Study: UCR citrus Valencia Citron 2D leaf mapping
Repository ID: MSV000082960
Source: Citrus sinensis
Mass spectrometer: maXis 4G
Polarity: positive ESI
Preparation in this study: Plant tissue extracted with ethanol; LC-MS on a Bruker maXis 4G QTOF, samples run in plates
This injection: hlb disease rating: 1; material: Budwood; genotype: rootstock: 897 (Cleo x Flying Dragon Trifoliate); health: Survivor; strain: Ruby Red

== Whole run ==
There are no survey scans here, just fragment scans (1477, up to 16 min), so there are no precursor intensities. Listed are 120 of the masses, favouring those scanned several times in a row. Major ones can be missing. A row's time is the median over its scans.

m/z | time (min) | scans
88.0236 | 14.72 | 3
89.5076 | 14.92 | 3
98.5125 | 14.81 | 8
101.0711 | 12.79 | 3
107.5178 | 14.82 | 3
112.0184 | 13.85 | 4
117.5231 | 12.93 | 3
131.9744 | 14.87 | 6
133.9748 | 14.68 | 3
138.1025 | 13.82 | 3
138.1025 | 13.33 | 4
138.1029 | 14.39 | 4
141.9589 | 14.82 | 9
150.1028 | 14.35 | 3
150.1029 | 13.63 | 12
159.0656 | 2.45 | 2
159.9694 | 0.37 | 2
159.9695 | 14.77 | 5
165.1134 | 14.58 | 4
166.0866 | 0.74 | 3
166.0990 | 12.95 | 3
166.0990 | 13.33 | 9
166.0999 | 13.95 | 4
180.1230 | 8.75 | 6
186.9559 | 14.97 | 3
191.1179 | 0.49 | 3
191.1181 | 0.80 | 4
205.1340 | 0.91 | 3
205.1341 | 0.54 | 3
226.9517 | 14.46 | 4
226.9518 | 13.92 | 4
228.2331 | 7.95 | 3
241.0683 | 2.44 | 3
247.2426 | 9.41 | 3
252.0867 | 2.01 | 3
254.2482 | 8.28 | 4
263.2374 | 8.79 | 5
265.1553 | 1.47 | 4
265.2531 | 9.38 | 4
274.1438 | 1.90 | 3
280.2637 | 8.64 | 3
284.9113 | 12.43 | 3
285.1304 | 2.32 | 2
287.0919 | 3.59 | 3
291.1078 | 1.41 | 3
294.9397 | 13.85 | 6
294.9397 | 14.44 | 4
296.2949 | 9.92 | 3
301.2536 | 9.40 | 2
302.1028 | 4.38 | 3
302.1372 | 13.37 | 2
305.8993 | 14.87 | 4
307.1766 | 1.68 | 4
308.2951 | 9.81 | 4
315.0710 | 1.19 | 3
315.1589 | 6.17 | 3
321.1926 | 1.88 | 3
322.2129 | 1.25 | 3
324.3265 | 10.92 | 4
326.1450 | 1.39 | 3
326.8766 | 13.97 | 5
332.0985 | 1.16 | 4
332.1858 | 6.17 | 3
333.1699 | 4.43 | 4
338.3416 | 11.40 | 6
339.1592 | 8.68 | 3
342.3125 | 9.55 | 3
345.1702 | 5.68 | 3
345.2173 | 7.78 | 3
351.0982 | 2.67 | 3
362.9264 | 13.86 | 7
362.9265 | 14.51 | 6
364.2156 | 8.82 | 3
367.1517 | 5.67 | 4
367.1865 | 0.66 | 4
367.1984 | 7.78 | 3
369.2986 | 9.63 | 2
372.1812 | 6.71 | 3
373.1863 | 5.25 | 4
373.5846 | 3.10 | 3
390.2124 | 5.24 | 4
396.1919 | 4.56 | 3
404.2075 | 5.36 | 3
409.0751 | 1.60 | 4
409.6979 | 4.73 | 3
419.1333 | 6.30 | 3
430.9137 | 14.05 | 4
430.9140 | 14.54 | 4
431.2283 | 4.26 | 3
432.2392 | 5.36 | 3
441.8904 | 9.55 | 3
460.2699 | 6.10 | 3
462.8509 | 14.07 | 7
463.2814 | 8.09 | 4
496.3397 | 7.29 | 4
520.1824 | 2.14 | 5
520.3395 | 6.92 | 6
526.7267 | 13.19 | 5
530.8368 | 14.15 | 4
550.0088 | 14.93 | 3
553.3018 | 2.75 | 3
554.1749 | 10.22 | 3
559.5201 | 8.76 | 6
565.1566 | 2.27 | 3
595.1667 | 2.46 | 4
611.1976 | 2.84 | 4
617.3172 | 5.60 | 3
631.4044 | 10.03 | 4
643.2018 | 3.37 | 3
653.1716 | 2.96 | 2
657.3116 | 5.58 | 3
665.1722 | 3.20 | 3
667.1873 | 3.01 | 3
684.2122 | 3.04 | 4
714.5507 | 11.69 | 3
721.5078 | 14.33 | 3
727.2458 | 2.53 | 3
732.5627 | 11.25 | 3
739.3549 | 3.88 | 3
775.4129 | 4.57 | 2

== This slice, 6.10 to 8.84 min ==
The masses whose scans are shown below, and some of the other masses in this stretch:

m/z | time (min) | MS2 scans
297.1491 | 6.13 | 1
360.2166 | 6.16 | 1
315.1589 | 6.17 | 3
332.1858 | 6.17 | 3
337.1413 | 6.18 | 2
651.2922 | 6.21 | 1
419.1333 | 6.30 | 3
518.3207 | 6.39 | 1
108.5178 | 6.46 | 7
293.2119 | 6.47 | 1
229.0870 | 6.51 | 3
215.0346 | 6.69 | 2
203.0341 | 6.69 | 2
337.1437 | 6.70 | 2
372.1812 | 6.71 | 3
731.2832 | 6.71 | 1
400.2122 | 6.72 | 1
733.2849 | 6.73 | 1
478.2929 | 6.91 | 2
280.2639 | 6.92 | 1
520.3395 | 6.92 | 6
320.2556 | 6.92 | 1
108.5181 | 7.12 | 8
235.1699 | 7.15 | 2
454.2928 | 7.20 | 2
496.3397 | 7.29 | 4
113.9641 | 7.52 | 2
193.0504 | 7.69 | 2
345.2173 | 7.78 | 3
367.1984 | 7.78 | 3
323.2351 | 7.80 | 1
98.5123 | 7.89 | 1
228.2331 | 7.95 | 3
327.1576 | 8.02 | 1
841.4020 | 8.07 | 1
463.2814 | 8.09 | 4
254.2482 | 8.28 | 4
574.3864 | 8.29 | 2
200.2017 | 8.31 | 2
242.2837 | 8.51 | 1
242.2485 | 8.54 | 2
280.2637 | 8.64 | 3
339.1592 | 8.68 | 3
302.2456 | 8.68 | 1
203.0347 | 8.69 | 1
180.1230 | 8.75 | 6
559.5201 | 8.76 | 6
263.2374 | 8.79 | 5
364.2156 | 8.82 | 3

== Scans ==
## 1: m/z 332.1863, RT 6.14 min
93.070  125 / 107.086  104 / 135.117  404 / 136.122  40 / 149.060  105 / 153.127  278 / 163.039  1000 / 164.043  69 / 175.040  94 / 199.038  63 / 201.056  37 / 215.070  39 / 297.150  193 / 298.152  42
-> Likely formula C19H22O4 ([M+NH4]+, ion C19H26NO4+). Confidence 0.98.
Chance of each structure for C19H22O4 [M+NH4]+:
  CC(=CCOc1ccc2ccc(=O)oc2c1)CCC1OC1(C)C, p=0.10
  C=C(C)C(O)CCC(C)=CCOc1ccc2ccc(=O)oc2c1, p=0.03
  other, p=0.87

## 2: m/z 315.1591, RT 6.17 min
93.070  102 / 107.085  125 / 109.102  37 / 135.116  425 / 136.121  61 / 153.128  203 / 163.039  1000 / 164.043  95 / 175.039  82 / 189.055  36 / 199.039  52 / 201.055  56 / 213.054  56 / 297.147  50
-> Elutes with scan 1, and the two masses fit one molecule, C19H22O4, as [M+NH4]+ there and [M+H]+ here. So this ion is probably C19H23O4+.

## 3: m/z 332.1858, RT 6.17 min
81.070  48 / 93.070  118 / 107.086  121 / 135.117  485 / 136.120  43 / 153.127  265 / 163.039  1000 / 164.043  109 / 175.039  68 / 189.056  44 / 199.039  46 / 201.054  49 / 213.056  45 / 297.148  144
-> Assigned ions: 163.039 C9H7O3+, 153.127 C10H17O+, 135.117 C10H15+. Likely formula C19H22O4 ([M+NH4]+, ion C19H26NO4+). Confidence 0.99.
Chance of each structure for C19H22O4 [M+NH4]+:
  CC(=CCOc1ccc2ccc(=O)oc2c1)CCC1OC1(C)C, p=0.10
  C=C(C)C(O)CCC(C)=CCOc1ccc2ccc(=O)oc2c1, p=0.03
  other, p=0.87

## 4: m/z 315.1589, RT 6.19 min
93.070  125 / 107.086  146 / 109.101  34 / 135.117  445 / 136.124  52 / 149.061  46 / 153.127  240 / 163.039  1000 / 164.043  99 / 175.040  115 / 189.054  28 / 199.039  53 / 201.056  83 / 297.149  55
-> Elutes with scan 1, and the two masses fit one molecule, C19H22O4, as [M+NH4]+ there and [M+H]+ here. The ion is then C19H23O4+.
Chance of each structure:
  CC(=CCOc1ccc2ccc(=O)oc2c1)CCC1OC1(C)C as [M+H]+, p=0.13
  Marmin, CC(=CCOc1ccc2ccc(=O)oc2c1)CCC(O)C(C)(C)O as [M+H-H2O]+, p=0.12
  C=C(C)C(O)CCC(C)=CCOc1ccc2ccc(=O)oc2c1 as [M+H]+, p=0.06
  7-(8-hydroxy-3,7-dimethylocta-2,6-dienoxy)chromen-2-one, CC(=CCCC(C)=CCOc1ccc2ccc(=O)oc2c1)CO as [M+H]+, p=0.03
  other, p=0.66

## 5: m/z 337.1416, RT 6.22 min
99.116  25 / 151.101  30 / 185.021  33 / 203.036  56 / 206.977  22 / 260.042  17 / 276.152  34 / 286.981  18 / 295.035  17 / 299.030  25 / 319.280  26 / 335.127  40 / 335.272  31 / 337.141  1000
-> Appears at about the same time as scan 1, and the two masses fit one molecule, C19H22O4, as [M+NH4]+ there and [M+Na]+ here. That would make the ion C19H22NaO4+.

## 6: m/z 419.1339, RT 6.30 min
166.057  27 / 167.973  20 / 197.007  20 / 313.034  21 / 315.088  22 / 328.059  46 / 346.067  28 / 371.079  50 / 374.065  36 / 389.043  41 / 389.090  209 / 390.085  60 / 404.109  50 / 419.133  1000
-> Assigned product ions: 389.090 C19H17O9+, 371.079 C19H15O8+, 315.088 C17H15O6+, 197.007 C8H5O6+. Likely formula C21H22O9 ([M+H]+, ion C21H23O9+). Confidence 0.90. Class: Flavonoids.
Chance of each structure for C21H22O9 [M+H]+:
  Gardenin A, COc1cc(-c2cc(=O)c3c(O)c(OC)c(OC)c(OC)c3o2)cc(OC)c1OC, p=0.20
  Natsudaidain, COc1ccc(-c2oc3c(OC)c(OC)c(OC)c(OC)c3c(=O)c2O)cc1OC, p=0.05
  7-Hydroxy-3,3',4',5,6,8-hexamethoxyflavone, COc1ccc(-c2oc3c(OC)c(O)c(OC)c(OC)c3c(=O)c2OC)cc1OC, p=0.04
  8-Hydroxy-3,5,7,3',4',5'-hexamethoxyflavone, COc1cc(-c2oc3c(O)c(OC)cc(OC)c3c(=O)c2OC)cc(OC)c1OC, p=0.03
  other, p=0.68

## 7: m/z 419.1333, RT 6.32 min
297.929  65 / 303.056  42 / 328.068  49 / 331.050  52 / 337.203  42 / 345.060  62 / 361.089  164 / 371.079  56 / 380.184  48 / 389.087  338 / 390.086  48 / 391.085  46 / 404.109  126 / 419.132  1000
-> Likely formula C21H22O9 ([M+H]+, ion C21H23O9+). Confidence 0.90. Class: Flavonoids.
Chance of each structure for C21H22O9 [M+H]+:
  COc1ccc(-c2oc3c(OC)c(OC)c(OC)c(O)c3c(=O)c2OC)cc1OC, p=0.10
  Natsudaidain, COc1ccc(-c2oc3c(OC)c(OC)c(OC)c(OC)c3c(=O)c2O)cc1OC, p=0.07
  Gardenin A, COc1cc(-c2cc(=O)c3c(O)c(OC)c(OC)c(OC)c3o2)cc(OC)c1OC, p=0.06
  8-Hydroxy-3,5,7,3',4',5'-hexamethoxyflavone, COc1cc(-c2oc3c(O)c(OC)cc(OC)c3c(=O)c2OC)cc(OC)c1OC, p=0.05
  7-Hydroxy-3,3',4',5,6,8-hexamethoxyflavone, COc1ccc(-c2oc3c(OC)c(O)c(OC)c(OC)c3c(=O)c2OC)cc1OC, p=0.03
  other, p=0.69

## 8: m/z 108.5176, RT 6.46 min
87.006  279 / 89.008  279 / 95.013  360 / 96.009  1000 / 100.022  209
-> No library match. No confident formula.

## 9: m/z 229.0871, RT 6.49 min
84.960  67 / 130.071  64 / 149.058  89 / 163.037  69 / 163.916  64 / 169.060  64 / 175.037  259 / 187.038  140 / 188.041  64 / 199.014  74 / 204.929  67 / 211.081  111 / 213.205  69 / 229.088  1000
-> Fragments: 187.038 C11H7O3+, 175.037 C10H7O3+. Likely formula C14H12O3 ([M+H]+, ion C14H13O3+).

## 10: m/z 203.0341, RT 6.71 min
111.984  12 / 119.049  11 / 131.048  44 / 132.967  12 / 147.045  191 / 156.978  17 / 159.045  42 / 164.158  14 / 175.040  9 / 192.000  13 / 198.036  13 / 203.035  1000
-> Assigned ions: 159.045 C10H7O2+, 147.045 C9H7O2+, 131.048 C9H7O+. Ion formula C11H7O4+; adduct and structure open. Confidence 1.00. Class: Coumarins and derivatives.

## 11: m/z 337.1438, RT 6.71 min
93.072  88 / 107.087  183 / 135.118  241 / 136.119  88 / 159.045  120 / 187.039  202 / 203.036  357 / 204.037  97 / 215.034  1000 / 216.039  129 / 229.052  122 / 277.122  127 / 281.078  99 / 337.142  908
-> Fragments: 277.122 C19H17O2+, 215.034 C12H7O4+, 203.036 C11H7O4+, 187.039 C11H7O3+, 135.118 C10H15+, 107.087 C8H11+. Ion formula C21H21O4+; adduct and structure open. Confidence 1.00.

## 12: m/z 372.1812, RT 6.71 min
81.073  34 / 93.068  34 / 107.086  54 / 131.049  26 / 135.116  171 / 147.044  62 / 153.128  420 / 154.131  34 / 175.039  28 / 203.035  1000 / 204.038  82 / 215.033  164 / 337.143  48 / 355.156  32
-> Likely formula C21H22O5 ([M+NH4]+, ion C21H26NO5+). Confidence 0.99.
Chance of each structure for C21H22O5 [M+NH4]+:
  Epoxybergamottin, CC(=CCOc1c2ccoc2cc2oc(=O)ccc12)CCC1OC1(C)C, p=0.17
  other, p=0.83

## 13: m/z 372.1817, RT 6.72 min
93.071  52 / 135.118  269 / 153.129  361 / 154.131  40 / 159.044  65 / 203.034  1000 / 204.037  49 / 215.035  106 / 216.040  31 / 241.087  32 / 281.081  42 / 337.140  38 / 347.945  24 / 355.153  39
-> Assigned ions: 215.035 C12H7O4+, 203.034 C11H7O4+, 159.044 C10H7O2+, 153.129 C10H17O+, 135.118 C10H15+, 93.071 C7H9+. Likely formula C21H22O5 ([M+NH4]+, ion C21H26NO5+). Confidence 0.97. Class: Coumarins and derivatives.
Chance of each structure for C21H22O5 [M+NH4]+:
  Epoxybergamottin, CC(=CCOc1c2ccoc2cc2oc(=O)ccc12)CCC1OC1(C)C, p=0.17
  other, p=0.83

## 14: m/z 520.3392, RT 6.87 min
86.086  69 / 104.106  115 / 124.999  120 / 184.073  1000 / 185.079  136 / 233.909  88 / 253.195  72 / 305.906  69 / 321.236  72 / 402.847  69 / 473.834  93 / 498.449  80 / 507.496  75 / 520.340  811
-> Assigned product ions: 184.073 C5H15NO4P+, 124.999 C2H6O4P+, 104.106 C5H14NO+. LPC 18:2, C26H50NO7P, [M+H]+; lysophosphatidylcholine by its class-specific fragments. The chain is known only by its carbons and double bonds.

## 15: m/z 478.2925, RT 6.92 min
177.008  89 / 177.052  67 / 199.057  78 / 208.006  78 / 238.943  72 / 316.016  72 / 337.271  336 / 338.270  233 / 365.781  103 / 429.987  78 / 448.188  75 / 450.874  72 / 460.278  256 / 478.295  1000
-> Peaks explained: 338.270 C20H36NO3+, 337.271 C21H37O3+. Lipid: LPE 18:2 (C23H44NO7P, [M+H]+).

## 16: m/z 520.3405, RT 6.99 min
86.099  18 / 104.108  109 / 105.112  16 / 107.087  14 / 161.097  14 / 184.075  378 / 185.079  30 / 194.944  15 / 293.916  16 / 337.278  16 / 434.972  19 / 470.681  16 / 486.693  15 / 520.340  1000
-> Lipid: LPC 18:2 (C26H50NO7P, [M+H]+). The chain is known only by its carbons and double bonds.

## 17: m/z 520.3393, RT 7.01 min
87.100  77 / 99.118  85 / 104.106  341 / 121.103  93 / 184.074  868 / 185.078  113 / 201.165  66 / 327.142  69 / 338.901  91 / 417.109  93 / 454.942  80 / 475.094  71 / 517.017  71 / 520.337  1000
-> Lipid: LPC 18:2 (C26H50NO7P, [M+H]+).

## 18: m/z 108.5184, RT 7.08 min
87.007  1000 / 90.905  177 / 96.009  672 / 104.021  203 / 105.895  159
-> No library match. No confident formula.

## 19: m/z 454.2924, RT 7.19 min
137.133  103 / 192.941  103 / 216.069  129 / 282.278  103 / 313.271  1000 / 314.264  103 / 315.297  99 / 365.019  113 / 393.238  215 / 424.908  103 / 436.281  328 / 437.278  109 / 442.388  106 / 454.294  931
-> Fragments are those of a lysophosphatidylethanolamine. Mass fits LPE 16:0, C21H44NO7P, as [M+H]+.

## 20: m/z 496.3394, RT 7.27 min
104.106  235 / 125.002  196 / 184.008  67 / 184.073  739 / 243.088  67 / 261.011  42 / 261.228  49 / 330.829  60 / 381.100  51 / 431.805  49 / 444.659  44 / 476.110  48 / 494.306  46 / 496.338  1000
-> Lipid: LPC 16:0 (C24H50NO7P, [M+H]+).

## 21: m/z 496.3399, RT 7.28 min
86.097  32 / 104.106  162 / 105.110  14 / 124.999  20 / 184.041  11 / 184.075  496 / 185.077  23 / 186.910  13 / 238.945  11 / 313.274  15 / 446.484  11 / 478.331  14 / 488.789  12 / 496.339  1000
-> lysophosphatidylcholine; LPC 16:0; C24H50NO7P; [M+H]+. Branching and the place of the chain on the backbone are not determined.

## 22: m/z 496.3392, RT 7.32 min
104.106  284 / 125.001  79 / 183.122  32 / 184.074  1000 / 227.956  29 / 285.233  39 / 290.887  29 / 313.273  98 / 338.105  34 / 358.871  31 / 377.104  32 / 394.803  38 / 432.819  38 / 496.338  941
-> Lipid: LPC 16:0 (C24H50NO7P, [M+H]+). The spectrum gives chain length, not branching or attachment site.

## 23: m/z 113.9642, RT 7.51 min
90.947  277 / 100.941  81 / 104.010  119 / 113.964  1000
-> Likely inorganic or metal-containing ion. A better scan would help confirm this. Confidence 0.78.

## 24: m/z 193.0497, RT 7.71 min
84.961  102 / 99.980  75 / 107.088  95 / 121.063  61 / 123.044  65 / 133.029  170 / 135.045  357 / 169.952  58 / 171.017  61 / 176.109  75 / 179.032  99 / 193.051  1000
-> Peaks explained: 135.045 C8H7O2+, 133.029 C8H5O2+. Ion formula probably C10H9O4+. Confidence 0.84.
Chance of each structure for C10H8O4 [M+H]+:
  9H-[1,3]dioxolo[4,5-h]isochromen-6-ol, OC1=COCc2c1ccc1c2OCO1, p=0.06
  COCOc1cccc(=C=O)c1=C=O, p=0.04
  (3-oxo-1-benzofuran-2-yl) acetate, CC(=O)OC1Oc2ccccc2C1=O, p=0.03
  other, p=0.87

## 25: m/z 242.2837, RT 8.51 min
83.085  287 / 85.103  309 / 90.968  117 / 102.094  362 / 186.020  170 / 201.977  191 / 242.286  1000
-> Ion formula probably C16H36N+.

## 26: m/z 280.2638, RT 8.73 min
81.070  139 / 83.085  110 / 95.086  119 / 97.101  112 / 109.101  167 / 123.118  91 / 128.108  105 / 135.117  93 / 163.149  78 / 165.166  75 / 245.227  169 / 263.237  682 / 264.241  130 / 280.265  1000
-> Ion formula C18H34NO+; adduct and structure open. Confidence 1.00.

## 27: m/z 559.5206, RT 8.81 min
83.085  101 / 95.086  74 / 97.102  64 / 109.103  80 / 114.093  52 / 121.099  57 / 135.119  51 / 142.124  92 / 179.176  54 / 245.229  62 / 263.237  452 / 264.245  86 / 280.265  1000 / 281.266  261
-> Ion formula C36H67N2O2+; adduct and structure open. Confidence 0.97.

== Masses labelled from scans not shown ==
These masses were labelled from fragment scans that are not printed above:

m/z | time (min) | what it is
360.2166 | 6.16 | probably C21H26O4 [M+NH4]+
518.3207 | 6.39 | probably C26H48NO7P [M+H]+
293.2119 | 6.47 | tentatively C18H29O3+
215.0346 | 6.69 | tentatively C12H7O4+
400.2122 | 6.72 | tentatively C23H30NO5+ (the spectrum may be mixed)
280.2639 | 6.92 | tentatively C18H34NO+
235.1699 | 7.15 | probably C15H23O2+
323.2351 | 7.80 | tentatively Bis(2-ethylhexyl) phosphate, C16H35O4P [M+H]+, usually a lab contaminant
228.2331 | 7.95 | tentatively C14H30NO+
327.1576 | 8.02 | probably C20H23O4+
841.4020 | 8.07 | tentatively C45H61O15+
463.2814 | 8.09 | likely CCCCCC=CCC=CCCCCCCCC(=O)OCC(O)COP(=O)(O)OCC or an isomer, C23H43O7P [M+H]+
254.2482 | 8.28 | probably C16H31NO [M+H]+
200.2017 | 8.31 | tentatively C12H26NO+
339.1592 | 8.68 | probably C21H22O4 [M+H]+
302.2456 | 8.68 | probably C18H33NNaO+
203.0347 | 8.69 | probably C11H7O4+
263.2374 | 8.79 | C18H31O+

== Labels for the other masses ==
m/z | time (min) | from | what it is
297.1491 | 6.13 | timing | probably [M+H-H2O]+ of the molecule that gives 315.1589 (C19H22O4)
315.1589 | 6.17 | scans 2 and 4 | probably C19H22O4 [M+H]+
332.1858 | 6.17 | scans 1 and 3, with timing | probably [M+NH4]+ of the molecule that gives 315.1589 (C19H22O4)
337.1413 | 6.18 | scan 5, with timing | probably [M+Na]+ of the molecule that gives 315.1589 (C19H22O4)
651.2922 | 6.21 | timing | probably [2M+Na]+ of the molecule that gives 315.1589 (C19H22O4)
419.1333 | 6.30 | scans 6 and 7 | probably C21H22O9 [M+H]+
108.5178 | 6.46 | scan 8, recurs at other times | unassigned (perhaps background, or a peak's tail)
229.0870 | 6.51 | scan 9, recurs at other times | probably C14H12O3 [M+H]+ (perhaps background, or a peak's tail)
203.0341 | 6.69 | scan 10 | C11H7O4+
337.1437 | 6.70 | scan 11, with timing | probably [M+H-H2O]+ of the molecule that gives 372.1812 (C21H22O5)
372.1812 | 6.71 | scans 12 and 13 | probably C21H22O5 [M+NH4]+
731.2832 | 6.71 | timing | probably [2M+Na]+ of the molecule that gives 372.1812 (C21H22O5)
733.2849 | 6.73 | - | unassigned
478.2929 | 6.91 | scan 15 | LPE 18:2, C23H44NO7P [M+H]+
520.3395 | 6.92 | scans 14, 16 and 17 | LPC 18:2, C26H50NO7P [M+H]+
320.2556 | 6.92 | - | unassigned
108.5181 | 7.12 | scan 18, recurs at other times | unassigned (perhaps background, or a peak's tail)
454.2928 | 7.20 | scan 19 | LPE 16:0, C21H44NO7P [M+H]+
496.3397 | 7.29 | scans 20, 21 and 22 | LPC 16:0, C24H50NO7P [M+H]+
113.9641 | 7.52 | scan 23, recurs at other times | probably an inorganic or metal-containing ion (perhaps background, or a peak's tail)
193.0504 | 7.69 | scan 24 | tentatively C10H9O4+
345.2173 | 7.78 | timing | probably [M+Na]+ of the molecule that gives 323.2351 (tentatively Bis(2-ethylhexyl) phosphate), usually a lab contaminant
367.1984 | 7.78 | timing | probably [M+2Na-H]+ of the molecule that gives 323.2351 (tentatively Bis(2-ethylhexyl) phosphate), usually a lab contaminant
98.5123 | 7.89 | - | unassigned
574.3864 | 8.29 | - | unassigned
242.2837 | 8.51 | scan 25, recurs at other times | tentatively C16H36N+ (perhaps background, or a peak's tail)
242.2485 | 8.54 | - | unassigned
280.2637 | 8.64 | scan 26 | C18H34NO+
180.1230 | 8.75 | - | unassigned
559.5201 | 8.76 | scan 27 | C36H67N2O2+
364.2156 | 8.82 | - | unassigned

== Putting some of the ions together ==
- At 6.17 min, 5 masses probably come from one molecule, C19H22O4: 315.1589 [M+H]+, 337.1413 [M+Na]+, 332.1858 [M+NH4]+, 297.1491 [M+H-H2O]+ and 651.2922 [2M+Na]+.
- At 6.71 min, 3 masses probably come from one molecule, C21H22O5: 372.1812 [M+NH4]+, 337.1437 [M+H-H2O]+ and 731.2832 [2M+Na]+.
- At 7.80 min, 3 masses probably come from one molecule, tentatively Bis(2-ethylhexyl) phosphate (C16H35O4P), usually a lab contaminant: 323.2351 [M+H]+, 345.2173 [M+Na]+ and 367.1984 [M+2Na-H]+.